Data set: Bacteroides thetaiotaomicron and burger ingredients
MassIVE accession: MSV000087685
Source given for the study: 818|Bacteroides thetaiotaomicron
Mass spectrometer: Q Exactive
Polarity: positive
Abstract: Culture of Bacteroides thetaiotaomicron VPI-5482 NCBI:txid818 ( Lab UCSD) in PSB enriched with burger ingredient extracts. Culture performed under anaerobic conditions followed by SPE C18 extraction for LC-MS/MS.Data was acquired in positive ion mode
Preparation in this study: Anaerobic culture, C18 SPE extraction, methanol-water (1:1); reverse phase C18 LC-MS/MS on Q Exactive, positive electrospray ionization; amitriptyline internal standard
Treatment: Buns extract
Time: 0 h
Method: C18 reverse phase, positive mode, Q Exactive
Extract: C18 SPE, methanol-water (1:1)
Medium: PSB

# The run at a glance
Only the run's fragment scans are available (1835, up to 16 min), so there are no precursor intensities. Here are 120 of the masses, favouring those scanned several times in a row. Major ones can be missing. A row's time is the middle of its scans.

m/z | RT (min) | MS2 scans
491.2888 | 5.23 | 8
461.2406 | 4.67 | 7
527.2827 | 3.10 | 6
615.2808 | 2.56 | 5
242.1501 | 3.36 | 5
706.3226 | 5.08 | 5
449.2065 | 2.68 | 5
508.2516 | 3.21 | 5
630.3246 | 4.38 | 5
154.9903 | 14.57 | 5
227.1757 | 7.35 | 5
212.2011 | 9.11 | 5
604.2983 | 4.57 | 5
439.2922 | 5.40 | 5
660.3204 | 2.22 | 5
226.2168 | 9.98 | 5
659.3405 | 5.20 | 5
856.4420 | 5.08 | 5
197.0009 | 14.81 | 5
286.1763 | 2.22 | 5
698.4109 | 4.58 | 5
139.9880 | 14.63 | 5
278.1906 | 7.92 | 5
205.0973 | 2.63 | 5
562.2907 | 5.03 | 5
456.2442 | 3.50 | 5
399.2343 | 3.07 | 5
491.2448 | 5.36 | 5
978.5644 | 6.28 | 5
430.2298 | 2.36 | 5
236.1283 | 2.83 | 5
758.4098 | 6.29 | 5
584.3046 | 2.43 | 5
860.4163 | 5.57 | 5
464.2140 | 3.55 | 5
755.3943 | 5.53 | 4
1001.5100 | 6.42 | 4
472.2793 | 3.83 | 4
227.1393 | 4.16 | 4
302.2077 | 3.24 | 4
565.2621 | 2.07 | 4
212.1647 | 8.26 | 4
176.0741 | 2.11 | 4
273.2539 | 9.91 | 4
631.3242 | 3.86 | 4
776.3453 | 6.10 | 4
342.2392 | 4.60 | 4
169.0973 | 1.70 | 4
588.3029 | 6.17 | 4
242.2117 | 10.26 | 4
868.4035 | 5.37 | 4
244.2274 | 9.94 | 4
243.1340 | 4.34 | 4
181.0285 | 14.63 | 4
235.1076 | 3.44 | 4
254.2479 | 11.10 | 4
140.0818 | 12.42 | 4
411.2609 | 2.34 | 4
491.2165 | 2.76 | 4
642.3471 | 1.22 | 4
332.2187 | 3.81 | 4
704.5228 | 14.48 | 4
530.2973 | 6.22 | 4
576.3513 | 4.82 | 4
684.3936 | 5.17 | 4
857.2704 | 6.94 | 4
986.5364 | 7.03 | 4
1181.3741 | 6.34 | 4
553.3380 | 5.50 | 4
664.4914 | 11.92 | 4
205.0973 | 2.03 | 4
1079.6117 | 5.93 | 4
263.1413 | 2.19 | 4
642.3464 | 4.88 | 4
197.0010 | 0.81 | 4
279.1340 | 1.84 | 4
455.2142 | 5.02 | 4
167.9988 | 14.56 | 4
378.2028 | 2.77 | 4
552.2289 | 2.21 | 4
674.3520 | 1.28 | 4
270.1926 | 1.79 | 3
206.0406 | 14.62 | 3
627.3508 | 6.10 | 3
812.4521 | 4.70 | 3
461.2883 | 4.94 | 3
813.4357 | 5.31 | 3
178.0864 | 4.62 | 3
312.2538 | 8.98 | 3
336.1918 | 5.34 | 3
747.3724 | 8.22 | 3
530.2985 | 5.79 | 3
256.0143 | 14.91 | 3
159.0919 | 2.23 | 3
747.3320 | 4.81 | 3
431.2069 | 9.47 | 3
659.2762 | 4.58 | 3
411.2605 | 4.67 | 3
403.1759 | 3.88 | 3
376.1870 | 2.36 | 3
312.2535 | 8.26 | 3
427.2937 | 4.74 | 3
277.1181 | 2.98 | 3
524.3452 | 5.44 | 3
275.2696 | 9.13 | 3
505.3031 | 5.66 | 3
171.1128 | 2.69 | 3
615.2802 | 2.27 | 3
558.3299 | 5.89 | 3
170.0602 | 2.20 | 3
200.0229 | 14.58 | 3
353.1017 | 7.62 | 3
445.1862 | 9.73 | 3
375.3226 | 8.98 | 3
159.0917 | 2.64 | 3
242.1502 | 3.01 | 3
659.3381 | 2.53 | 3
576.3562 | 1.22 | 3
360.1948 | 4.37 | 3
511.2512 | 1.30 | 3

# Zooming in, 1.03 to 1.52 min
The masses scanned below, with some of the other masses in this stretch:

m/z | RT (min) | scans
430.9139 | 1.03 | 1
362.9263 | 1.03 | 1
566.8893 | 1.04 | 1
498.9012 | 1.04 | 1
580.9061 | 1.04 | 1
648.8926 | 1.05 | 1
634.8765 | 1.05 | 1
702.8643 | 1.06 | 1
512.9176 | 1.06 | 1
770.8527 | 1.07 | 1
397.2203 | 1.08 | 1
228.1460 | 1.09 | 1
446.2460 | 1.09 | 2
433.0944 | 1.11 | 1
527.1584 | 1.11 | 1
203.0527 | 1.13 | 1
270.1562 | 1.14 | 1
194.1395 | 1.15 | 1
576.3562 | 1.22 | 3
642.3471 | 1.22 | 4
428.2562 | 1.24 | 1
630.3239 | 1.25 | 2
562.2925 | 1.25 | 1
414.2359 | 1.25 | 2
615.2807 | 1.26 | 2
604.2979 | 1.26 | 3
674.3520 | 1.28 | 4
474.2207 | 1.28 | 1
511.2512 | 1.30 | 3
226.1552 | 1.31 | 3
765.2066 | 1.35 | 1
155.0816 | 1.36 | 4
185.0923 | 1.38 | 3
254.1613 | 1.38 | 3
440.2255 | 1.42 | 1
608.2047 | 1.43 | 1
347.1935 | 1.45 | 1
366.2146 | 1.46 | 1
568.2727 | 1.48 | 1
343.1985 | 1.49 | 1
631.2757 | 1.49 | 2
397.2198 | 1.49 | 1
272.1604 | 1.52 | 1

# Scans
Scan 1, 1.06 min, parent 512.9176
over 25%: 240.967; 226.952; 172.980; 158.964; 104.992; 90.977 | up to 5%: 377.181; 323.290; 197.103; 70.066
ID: Reads as inorganic or metal-containing ion. Estimated probability 0.80.

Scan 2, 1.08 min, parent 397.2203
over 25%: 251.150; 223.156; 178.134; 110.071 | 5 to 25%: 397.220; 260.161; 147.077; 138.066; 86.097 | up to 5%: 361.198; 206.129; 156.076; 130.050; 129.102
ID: Tentatively CCC(C)C(NC(=O)C(N)Cc1cnc[nH]1)C(=O)NC(CCC(N)=O)C(=O)O or a related isomer (C17H28N6O5, [M+H]+). Estimated probability 0.52. Likely class: Polypeptides.
Annotated peaks: 397.220 C17H29N6O5+ (precursor); 260.161 C11H22N3O4+; 251.150 C12H19N4O2+; 223.156 C11H19N4O+; 178.134 C10H16N3+; 147.077 C5H11N2O3+; 138.066 C6H8N3O+; 130.050 C5H8NO3+; 110.071 C5H8N3+; 86.097 C5H12N+
Structure candidates for C17H28N6O5 [M+H]+, most likely first: CCC(C)C(NC(=O)C(N)Cc1cnc[nH]1)C(=O)NC(CCC(N)=O)C(=O)O, p=0.18; CC(C)CC(NC(=O)C(N)Cc1cnc[nH]1)C(=O)NC(CCC(N)=O)C(=O)O, p=0.10; not listed, p=0.72

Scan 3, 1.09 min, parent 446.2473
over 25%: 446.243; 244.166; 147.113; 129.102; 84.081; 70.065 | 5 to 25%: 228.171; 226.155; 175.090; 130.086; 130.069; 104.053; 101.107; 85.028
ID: Candidate ion formulas, none certain: C24H36N3O3S+, score 0.53. The first would be C24H35N3O3S as [M+H]+. If C24H36N3O3S+: fragments: 244.166 C11H22N3O3+, 228.171 C11H22N3O2+, 226.155 C11H20N3O2+, 175.090 C7H15N2OS+, 147.113 C6H15N2O2+, 130.086 C6H12NO2+, 130.069 C6H12NS+, 129.102 C6H13N2O+, 104.053 C4H10NS+, 101.107 C5H13N2+, 85.028 C4H5O2+, 84.081 C5H10N+, 70.065 C4H8N+.

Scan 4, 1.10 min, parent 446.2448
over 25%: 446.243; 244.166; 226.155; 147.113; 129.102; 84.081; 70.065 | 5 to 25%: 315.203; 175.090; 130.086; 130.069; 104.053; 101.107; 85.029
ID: Likely formula C19H35N5O5S ([M+H]+, ion C19H36N5O5S+). Estimated probability 0.91. Likely class: Polypeptides. This scan alone may not settle the call.
Annotated peaks: 446.243 C19H36N5O5S+ (precursor); 315.203 C14H27N4O4+; 244.166 C11H22N3O3+; 226.155 C11H20N3O2+; 175.090 C7H15N2OS+; 147.113 C6H15N2O2+; 130.086 C6H12NO2+; 130.069 C6H12NS+; 129.102 C6H13N2O+; 104.053 C4H10NS+; 101.107 C5H13N2+; 85.029 C4H5O2+; 84.081 C5H10N+; 70.065 C4H8N+
Structure candidates for C19H35N5O5S [M+H]+, most likely first: CSCCC(N)C(=O)NC(C)C(=O)N1CCCC1C(=O)NC(CCCCN)C(=O)O (in silico), p=0.21; not listed, p=0.79

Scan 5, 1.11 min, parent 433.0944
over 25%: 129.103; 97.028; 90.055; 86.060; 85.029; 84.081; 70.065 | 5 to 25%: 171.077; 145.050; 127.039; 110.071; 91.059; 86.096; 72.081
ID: Candidate ion formulas, none certain: C12H21N2O15+, score 0.50. The first would be C12H20N2O15 as [M+H]+. If C12H21N2O15+: fragment formulas: 171.077 C7H11N2O3+, 145.050 C6H9O4+, 129.103 C6H13N2O+, 127.039 C6H7O3+, 97.028 C5H5O2+, 90.055 C3H8NO2+, 86.096 C5H12N+, 86.060 C4H8NO+, 85.029 C4H5O2+, 84.081 C5H10N+, 72.081 C4H10N+, 70.065 C4H8N+.

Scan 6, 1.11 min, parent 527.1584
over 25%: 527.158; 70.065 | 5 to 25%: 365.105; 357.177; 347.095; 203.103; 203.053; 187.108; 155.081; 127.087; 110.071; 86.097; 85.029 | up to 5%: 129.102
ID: Losses from the precursor: C6H10O5 to 365.105, C6H12O6 to 347.095, C12H20O10 to 203.053. By mass alone: 129.102 C6H13N2O+, 127.087 C6H11N2O+, 110.071 C5H8N3+, 86.097 C5H12N+, 85.029 C4H5O2+, 70.065 C4H8N+.

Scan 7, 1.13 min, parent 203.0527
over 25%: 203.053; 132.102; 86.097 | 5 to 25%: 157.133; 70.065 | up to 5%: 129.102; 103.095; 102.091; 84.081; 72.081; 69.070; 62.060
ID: No confident match or formula.

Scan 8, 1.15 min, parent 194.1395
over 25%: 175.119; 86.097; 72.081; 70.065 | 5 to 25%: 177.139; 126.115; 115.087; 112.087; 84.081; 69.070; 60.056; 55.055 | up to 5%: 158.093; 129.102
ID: By mass alone: 115.087 C5H11N2O+, 112.087 C5H10N3+, 86.097 C5H12N+, 72.081 C4H10N+. Candidate ion formulas, none certain: C9H16N5+, score 0.26; C8H20NO4+, score 0.26.

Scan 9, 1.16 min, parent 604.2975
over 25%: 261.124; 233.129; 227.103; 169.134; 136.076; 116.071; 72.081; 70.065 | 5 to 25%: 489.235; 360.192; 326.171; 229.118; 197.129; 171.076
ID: Tentatively beta-casochemotide-1, CC(C)C(NC(=O)C1CCCN1C(=O)C(N)Cc1ccc(O)cc1)C(=O)NC(CCC(=O)O)C(=O)N1CCCC1C(=O)O or a related isomer (C29H41N5O9, [M+H]+). Estimated probability 0.53. Likely class: Polypeptides.
Annotated peaks: 489.235 C24H33N4O7+; 360.192 C19H26N3O4+; 326.171 C15H24N3O5+; 261.124 C14H17N2O3+; 233.129 C13H17N2O2+; 229.118 C10H17N2O4+; 227.103 C10H15N2O4+; 197.129 C10H17N2O2+; 171.076 C7H11N2O3+; 169.134 C9H17N2O+; 136.076 C8H10NO+; 116.071 C5H10NO2+; 72.081 C4H10N+; 70.065 C4H8N+
Structure candidates for C29H41N5O9 [M+H]+, most likely first: beta-casochemotide-1, CC(C)C(NC(=O)C1CCCN1C(=O)C(N)Cc1ccc(O)cc1)C(=O)NC(CCC(=O)O)C(=O)N1CCCC1C(=O)O, p=0.45; not listed, p=0.55

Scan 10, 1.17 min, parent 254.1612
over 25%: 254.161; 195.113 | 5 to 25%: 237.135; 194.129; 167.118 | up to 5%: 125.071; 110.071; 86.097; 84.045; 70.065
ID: Tentatively Verpacamide A, NC(N)=NCCCC1NC(=O)C2CCCN2C1=O or a related isomer (C11H19N5O2, [M+H]+). Estimated probability 0.60. Likely class: Carboxylic acids and derivatives.
Annotated peaks: 254.161 C11H20N5O2+ (precursor); 237.135 C11H17N4O2+ (loss of NH3); 195.113 C10H15N2O2+ (loss of CH5N3); 194.129 C10H16N3O+ (loss of CH4N2O); 167.118 C9H15N2O+ (loss of C2H5N3O); 110.071 C5H8N3+; 84.045 C4H6NO+

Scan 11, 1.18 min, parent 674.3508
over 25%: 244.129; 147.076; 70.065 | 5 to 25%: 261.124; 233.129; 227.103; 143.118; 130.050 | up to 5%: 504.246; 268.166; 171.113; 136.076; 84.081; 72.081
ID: Tentatively CC(N)C(=O)NC(C(=O)N1CCCC1C(=O)NC(Cc1ccc(O)cc1)C(=O)N1CCCC1C(=O)NC(CCC(N)=O)C(=O)O)C(C)C or a related isomer (C32H47N7O9, [M+H]+). Estimated probability 0.52. Likely class: Carboxylic acids and derivatives.
Annotated peaks: 261.124 C14H17N2O3+; 244.129 C10H18N3O4+; 233.129 C13H17N2O2+; 227.103 C10H15N2O4+; 147.076 C5H11N2O3+; 143.118 C7H15N2O+; 130.050 C5H8NO3+; 70.065 C4H8N+
Structure candidates for C32H47N7O9 [M+H]+, most likely first: CC(N)C(=O)NC(C(=O)N1CCCC1C(=O)NC(Cc1ccc(O)cc1)C(=O)N1CCCC1C(=O)NC(CCC(N)=O)C(=O)O)C(C)C, p=0.34; not listed, p=0.66

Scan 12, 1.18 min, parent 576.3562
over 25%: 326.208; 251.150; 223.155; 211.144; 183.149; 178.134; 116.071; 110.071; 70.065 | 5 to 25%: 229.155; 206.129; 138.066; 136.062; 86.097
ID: By mass alone: 138.066 C6H8N3O+, 136.062 C5H6N5+, 116.071 C5H10NO2+, 110.071 C5H8N3+, 86.097 C5H12N+, 70.065 C4H8N+.

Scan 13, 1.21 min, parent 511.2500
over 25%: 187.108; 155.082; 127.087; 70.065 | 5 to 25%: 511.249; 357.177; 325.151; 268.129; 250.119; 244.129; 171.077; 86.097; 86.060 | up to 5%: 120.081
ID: Tentatively CC(NC(=O)C1CCCN1C(=O)CNC(=O)C1CC(O)CN1C(=O)C1CCCN1C(=O)CN)C(=O)O or a related isomer (C22H34N6O8, [M+H]+). Estimated probability 0.65. Likely class: Polypeptides.
Annotated peaks: 511.249 C22H35N6O8+ (precursor); 357.177 C15H25N4O6+; 325.151 C14H21N4O5+; 268.129 C12H18N3O4+; 250.119 C12H16N3O3+; 244.129 C10H18N3O4+; 187.108 C8H15N2O3+; 171.077 C7H11N2O3+; 155.082 C7H11N2O2+; 127.087 C6H11N2O+; 86.097 C5H12N+; 86.060 C4H8NO+; 70.065 C4H8N+

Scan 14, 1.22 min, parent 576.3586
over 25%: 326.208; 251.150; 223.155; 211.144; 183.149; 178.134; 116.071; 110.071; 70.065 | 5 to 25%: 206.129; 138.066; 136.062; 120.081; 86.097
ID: Tentative composition C25H54NO13+. This spectrum alone may not be enough to confirm it.

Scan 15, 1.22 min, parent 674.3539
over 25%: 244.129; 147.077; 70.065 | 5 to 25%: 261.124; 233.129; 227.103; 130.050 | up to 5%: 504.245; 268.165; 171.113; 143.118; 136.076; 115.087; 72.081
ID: Tentatively CC(N)C(=O)NC(C(=O)N1CCCC1C(=O)NC(Cc1ccc(O)cc1)C(=O)N1CCCC1C(=O)NC(CCC(N)=O)C(=O)O)C(C)C or a related isomer (C32H47N7O9, [M+H]+). Estimated probability 0.52. Likely class: Carboxylic acids and derivatives.
Annotated peaks: 261.124 C14H17N2O3+; 244.129 C10H18N3O4+; 233.129 C13H17N2O2+; 227.103 C10H15N2O4+; 147.077 C5H11N2O3+; 143.118 C7H15N2O+; 130.050 C5H8NO3+; 70.065 C4H8N+
Structure candidates for C32H47N7O9 [M+H]+, most likely first: CC(N)C(=O)NC(C(=O)N1CCCC1C(=O)NC(Cc1ccc(O)cc1)C(=O)N1CCCC1C(=O)NC(CCC(N)=O)C(=O)O)C(C)C, p=0.34; not listed, p=0.66

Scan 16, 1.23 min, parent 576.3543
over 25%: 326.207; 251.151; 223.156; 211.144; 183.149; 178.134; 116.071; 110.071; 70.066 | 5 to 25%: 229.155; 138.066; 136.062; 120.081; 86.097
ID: By mass alone: 138.066 C6H8N3O+, 136.062 C5H6N5+, 120.081 C8H10N+, 116.071 C5H10NO2+, 110.071 C5H8N3+, 86.097 C5H12N+, 70.066 C4H8N+.

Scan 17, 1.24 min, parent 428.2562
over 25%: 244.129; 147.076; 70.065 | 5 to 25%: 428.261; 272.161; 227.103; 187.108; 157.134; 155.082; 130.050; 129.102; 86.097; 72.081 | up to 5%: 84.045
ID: By mass alone: 157.134 C8H17N2O+, 155.082 C7H11N2O2+, 147.076 C5H11N2O3+, 130.050 C5H8NO3+, 129.102 C6H13N2O+, 86.097 C5H12N+, 72.081 C4H10N+, 70.065 C4H8N+. Candidate ion formulas, none certain: C24H34N3O4+, score 0.08.

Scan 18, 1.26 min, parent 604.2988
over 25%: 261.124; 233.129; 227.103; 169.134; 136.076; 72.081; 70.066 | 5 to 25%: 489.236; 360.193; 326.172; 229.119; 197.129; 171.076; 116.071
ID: Tentatively beta-casochemotide-1, CC(C)C(NC(=O)C1CCCN1C(=O)C(N)Cc1ccc(O)cc1)C(=O)NC(CCC(=O)O)C(=O)N1CCCC1C(=O)O or a related isomer (C29H41N5O9, [M+H]+). Estimated probability 0.53. Likely class: Polypeptides.
Annotated peaks: 360.193 C19H26N3O4+; 326.172 C15H24N3O5+; 261.124 C14H17N2O3+; 233.129 C13H17N2O2+; 229.119 C10H17N2O4+; 227.103 C10H15N2O4+; 197.129 C10H17N2O2+; 171.076 C7H11N2O3+; 169.134 C9H17N2O+; 136.076 C8H10NO+; 116.071 C5H10NO2+; 72.081 C4H10N+; 70.066 C4H8N+
Structure candidates for C29H41N5O9 [M+H]+, most likely first: beta-casochemotide-1, CC(C)C(NC(=O)C1CCCN1C(=O)C(N)Cc1ccc(O)cc1)C(=O)NC(CCC(=O)O)C(=O)N1CCCC1C(=O)O, p=0.45; not listed, p=0.55

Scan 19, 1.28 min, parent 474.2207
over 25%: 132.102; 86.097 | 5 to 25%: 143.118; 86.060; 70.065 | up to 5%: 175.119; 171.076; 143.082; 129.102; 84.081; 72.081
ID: By mass alone: 143.118 C7H15N2O+, 132.102 C6H14NO2+, 86.097 C5H12N+, 86.060 C4H8NO+, 70.065 C4H8N+.

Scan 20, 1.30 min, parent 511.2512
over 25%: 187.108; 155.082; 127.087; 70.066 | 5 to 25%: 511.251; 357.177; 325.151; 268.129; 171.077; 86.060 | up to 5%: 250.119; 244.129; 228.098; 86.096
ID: Tentatively CC(NC(=O)C1CCCN1C(=O)CNC(=O)C1CC(O)CN1C(=O)C1CCCN1C(=O)CN)C(=O)O or a related isomer (C22H34N6O8, [M+H]+). Estimated probability 0.65. Likely class: Polypeptides.
Annotated peaks: 511.251 C22H35N6O8+ (precursor); 357.177 C15H25N4O6+; 325.151 C14H21N4O5+; 268.129 C12H18N3O4+; 244.129 C10H18N3O4+; 187.108 C8H15N2O3+; 171.077 C7H11N2O3+; 155.082 C7H11N2O2+; 127.087 C6H11N2O+; 86.096 C5H12N+; 86.060 C4H8NO+; 70.066 C4H8N+

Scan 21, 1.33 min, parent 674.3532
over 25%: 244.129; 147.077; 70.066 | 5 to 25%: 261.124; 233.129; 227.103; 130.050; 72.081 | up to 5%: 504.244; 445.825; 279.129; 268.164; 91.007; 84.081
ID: Tentatively CC(N)C(=O)NC(C(=O)N1CCCC1C(=O)NC(Cc1ccc(O)cc1)C(=O)N1CCCC1C(=O)NC(CCC(N)=O)C(=O)O)C(C)C or a related isomer (C32H47N7O9, [M+H]+). Estimated probability 0.52. Likely class: Carboxylic acids and derivatives.
Annotated peaks: 261.124 C14H17N2O3+; 244.129 C10H18N3O4+; 233.129 C13H17N2O2+; 227.103 C10H15N2O4+; 147.077 C5H11N2O3+; 130.050 C5H8NO3+; 72.081 C4H10N+; 70.066 C4H8N+
Structure candidates for C32H47N7O9 [M+H]+, most likely first: CC(N)C(=O)NC(C(=O)N1CCCC1C(=O)NC(Cc1ccc(O)cc1)C(=O)N1CCCC1C(=O)NC(CCC(N)=O)C(=O)O)C(C)C, p=0.34; not listed, p=0.66

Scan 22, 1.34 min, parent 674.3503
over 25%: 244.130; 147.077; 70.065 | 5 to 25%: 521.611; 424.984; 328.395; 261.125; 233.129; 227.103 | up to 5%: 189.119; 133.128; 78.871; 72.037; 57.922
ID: Tentatively CC(N)C(=O)NC(C(=O)N1CCCC1C(=O)NC(Cc1ccc(O)cc1)C(=O)N1CCCC1C(=O)NC(CCC(N)=O)C(=O)O)C(C)C or a related isomer (C32H47N7O9, [M+H]+). Estimated probability 0.52. Likely class: Carboxylic acids and derivatives.
Annotated peaks: 261.125 C14H17N2O3+; 233.129 C13H17N2O2+; 147.077 C5H11N2O3+; 70.065 C4H8N+
Structure candidates for C32H47N7O9 [M+H]+, most likely first: CC(N)C(=O)NC(C(=O)N1CCCC1C(=O)NC(Cc1ccc(O)cc1)C(=O)N1CCCC1C(=O)NC(CCC(N)=O)C(=O)O)C(C)C, p=0.33; not listed, p=0.67

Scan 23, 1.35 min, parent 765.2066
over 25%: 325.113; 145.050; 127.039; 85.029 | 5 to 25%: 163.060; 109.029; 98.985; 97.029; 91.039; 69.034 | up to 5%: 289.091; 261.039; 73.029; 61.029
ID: By mass alone: 127.039 C6H7O3+, 109.029 C6H5O2+, 97.029 C5H5O2+, 91.039 C3H7O3+, 85.029 C4H5O2+, 69.034 C4H5O+.

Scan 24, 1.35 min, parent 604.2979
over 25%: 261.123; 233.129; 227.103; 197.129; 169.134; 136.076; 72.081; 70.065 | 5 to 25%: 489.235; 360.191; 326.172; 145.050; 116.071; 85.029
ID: Tentatively beta-casochemotide-1, CC(C)C(NC(=O)C1CCCN1C(=O)C(N)Cc1ccc(O)cc1)C(=O)NC(CCC(=O)O)C(=O)N1CCCC1C(=O)O or a related isomer (C29H41N5O9, [M+H]+). Estimated probability 0.53. Likely class: Polypeptides.
Annotated peaks: 489.235 C24H33N4O7+; 360.191 C19H26N3O4+; 326.172 C15H24N3O5+; 261.123 C14H17N2O3+; 233.129 C13H17N2O2+; 227.103 C10H15N2O4+; 197.129 C10H17N2O2+; 169.134 C9H17N2O+; 145.050 C6H9O4+; 136.076 C8H10NO+; 116.071 C5H10NO2+; 85.029 C4H5O2+; 72.081 C4H10N+; 70.065 C4H8N+
Structure candidates for C29H41N5O9 [M+H]+, most likely first: beta-casochemotide-1, CC(C)C(NC(=O)C1CCCN1C(=O)C(N)Cc1ccc(O)cc1)C(=O)NC(CCC(=O)O)C(=O)N1CCCC1C(=O)O, p=0.44; not listed, p=0.56

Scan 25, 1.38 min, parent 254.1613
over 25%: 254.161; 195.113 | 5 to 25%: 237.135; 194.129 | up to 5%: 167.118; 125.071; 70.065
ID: Tentatively Verpacamide A, NC(N)=NCCCC1NC(=O)C2CCCN2C1=O or a related isomer (C11H19N5O2, [M+H]+). Estimated probability 0.60. Likely class: Carboxylic acids and derivatives.
Annotated peaks: 254.161 C11H20N5O2+ (precursor); 237.135 C11H17N4O2+ (loss of NH3); 195.113 C10H15N2O2+ (loss of CH5N3); 194.129 C10H16N3O+ (loss of CH4N2O); 167.118 C9H15N2O+ (loss of C2H5N3O); 70.065 C4H8N+

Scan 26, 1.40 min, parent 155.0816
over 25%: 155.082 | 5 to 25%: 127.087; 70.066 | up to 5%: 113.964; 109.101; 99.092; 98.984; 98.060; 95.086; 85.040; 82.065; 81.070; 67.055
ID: [M+H]+ of C7H10N2O2; probably Cyclo-prolylglycine, O=C1NCC(=O)N2CCCC12 or a near isomer. Estimated probability 0.83.
Annotated peaks: 155.082 C7H11N2O2+ (precursor); 127.087 C6H11N2O+ (loss of CO); 99.092 C5H11N2+ (loss of C2O2); 98.060 C5H8NO+ (loss of C2H3NO); 85.040 C3H5N2O+ (loss of C4H6O); 82.065 C5H8N+ (loss of C2H3NO2); 70.066 C4H8N+ (loss of C3H3NO2)

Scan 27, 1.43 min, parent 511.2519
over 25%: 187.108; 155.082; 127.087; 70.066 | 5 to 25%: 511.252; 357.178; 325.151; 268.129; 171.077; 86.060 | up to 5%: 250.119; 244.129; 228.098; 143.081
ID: Tentatively CC(NC(=O)C1CCCN1C(=O)CNC(=O)C1CC(O)CN1C(=O)C1CCCN1C(=O)CN)C(=O)O or a related isomer (C22H34N6O8, [M+H]+). Estimated probability 0.65. Likely class: Polypeptides.
Annotated peaks: 511.252 C22H35N6O8+ (precursor); 357.178 C15H25N4O6+; 325.151 C14H21N4O5+; 268.129 C12H18N3O4+; 250.119 C12H16N3O3+; 187.108 C8H15N2O3+; 171.077 C7H11N2O3+; 155.082 C7H11N2O2+; 127.087 C6H11N2O+; 86.060 C4H8NO+; 70.066 C4H8N+

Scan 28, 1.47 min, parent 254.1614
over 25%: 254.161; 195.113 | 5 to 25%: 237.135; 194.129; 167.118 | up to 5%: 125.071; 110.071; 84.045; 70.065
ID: Tentatively Verpacamide A, NC(N)=NCCCC1NC(=O)C2CCCN2C1=O or a related isomer (C11H19N5O2, [M+H]+). Estimated probability 0.60.
Annotated peaks: 254.161 C11H20N5O2+ (precursor); 237.135 C11H17N4O2+ (loss of NH3); 195.113 C10H15N2O2+ (loss of CH5N3); 194.129 C10H16N3O+ (loss of CH4N2O); 167.118 C9H15N2O+ (loss of C2H5N3O)

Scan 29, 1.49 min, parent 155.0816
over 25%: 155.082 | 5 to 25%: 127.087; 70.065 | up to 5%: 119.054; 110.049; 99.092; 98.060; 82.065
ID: [M+H]+ of C7H10N2O2; probably Cyclo-prolylglycine, O=C1NCC(=O)N2CCCC12 or a near isomer. Estimated probability 0.83.
Annotated peaks: 155.082 C7H11N2O2+ (precursor); 127.087 C6H11N2O+ (loss of CO); 99.092 C5H11N2+ (loss of C2O2); 98.060 C5H8NO+ (loss of C2H3NO); 82.065 C5H8N+ (loss of C2H3NO2); 70.065 C4H8N+ (loss of C3H3NO2)

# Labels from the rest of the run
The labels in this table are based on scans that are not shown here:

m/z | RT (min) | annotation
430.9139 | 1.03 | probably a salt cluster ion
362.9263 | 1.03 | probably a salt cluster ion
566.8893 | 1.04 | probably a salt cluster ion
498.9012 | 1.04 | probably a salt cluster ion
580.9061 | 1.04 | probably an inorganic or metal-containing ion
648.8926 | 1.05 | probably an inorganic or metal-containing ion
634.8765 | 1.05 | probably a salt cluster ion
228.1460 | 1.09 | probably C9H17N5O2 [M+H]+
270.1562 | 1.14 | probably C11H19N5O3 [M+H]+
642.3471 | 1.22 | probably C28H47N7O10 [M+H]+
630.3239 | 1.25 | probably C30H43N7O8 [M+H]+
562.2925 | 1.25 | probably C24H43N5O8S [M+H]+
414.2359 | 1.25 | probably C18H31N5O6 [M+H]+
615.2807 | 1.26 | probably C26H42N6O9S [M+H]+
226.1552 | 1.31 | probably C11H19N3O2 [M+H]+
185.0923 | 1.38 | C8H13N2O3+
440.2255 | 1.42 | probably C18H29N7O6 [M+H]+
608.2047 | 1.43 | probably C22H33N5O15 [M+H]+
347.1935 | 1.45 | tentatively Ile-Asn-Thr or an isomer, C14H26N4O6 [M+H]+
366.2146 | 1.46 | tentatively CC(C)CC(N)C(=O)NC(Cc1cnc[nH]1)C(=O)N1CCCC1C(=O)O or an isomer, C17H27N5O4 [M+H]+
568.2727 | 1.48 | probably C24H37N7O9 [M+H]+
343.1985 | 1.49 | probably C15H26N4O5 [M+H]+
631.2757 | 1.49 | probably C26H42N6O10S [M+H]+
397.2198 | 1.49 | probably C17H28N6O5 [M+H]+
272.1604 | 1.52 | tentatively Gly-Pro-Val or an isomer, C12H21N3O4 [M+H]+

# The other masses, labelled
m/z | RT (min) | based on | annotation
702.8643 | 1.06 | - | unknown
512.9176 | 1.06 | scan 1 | probably an inorganic or metal-containing ion
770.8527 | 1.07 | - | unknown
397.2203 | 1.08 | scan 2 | tentatively CCC(C)C(NC(=O)C(N)Cc1cnc[nH]1)C(=O)NC(CCC(N)=O)C(=O)O or an isomer, C17H28N6O5 [M+H]+
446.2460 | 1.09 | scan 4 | probably C19H35N5O5S [M+H]+
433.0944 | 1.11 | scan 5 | unknown
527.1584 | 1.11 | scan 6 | unknown
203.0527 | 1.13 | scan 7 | unknown
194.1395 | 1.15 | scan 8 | unknown
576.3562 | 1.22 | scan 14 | tentatively C25H54NO13+
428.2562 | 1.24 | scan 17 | unknown
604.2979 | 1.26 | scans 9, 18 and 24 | tentatively beta-casochemotide-1 or an isomer, C29H41N5O9 [M+H]+
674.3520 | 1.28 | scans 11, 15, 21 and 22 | tentatively CC(N)C(=O)NC(C(=O)N1CCCC1C(=O)NC(Cc1ccc(O)cc1)C(=O)N1CCCC1C(=O)NC(CCC(N)=O)C(=O)O)C(C)C or an isomer, C32H47N7O9 [M+H]+
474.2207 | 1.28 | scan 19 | unknown
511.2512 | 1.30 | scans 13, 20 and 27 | tentatively CC(NC(=O)C1CCCN1C(=O)CNC(=O)C1CC(O)CN1C(=O)C1CCCN1C(=O)CN)C(=O)O or an isomer, C22H34N6O8 [M+H]+
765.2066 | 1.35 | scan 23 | unknown
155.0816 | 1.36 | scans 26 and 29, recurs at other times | likely Cyclo-prolylglycine or an isomer, C7H10N2O2 [M+H]+ (perhaps background, or a peak's tail)
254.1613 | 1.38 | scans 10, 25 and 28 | tentatively Verpacamide A or an isomer, C11H19N5O2 [M+H]+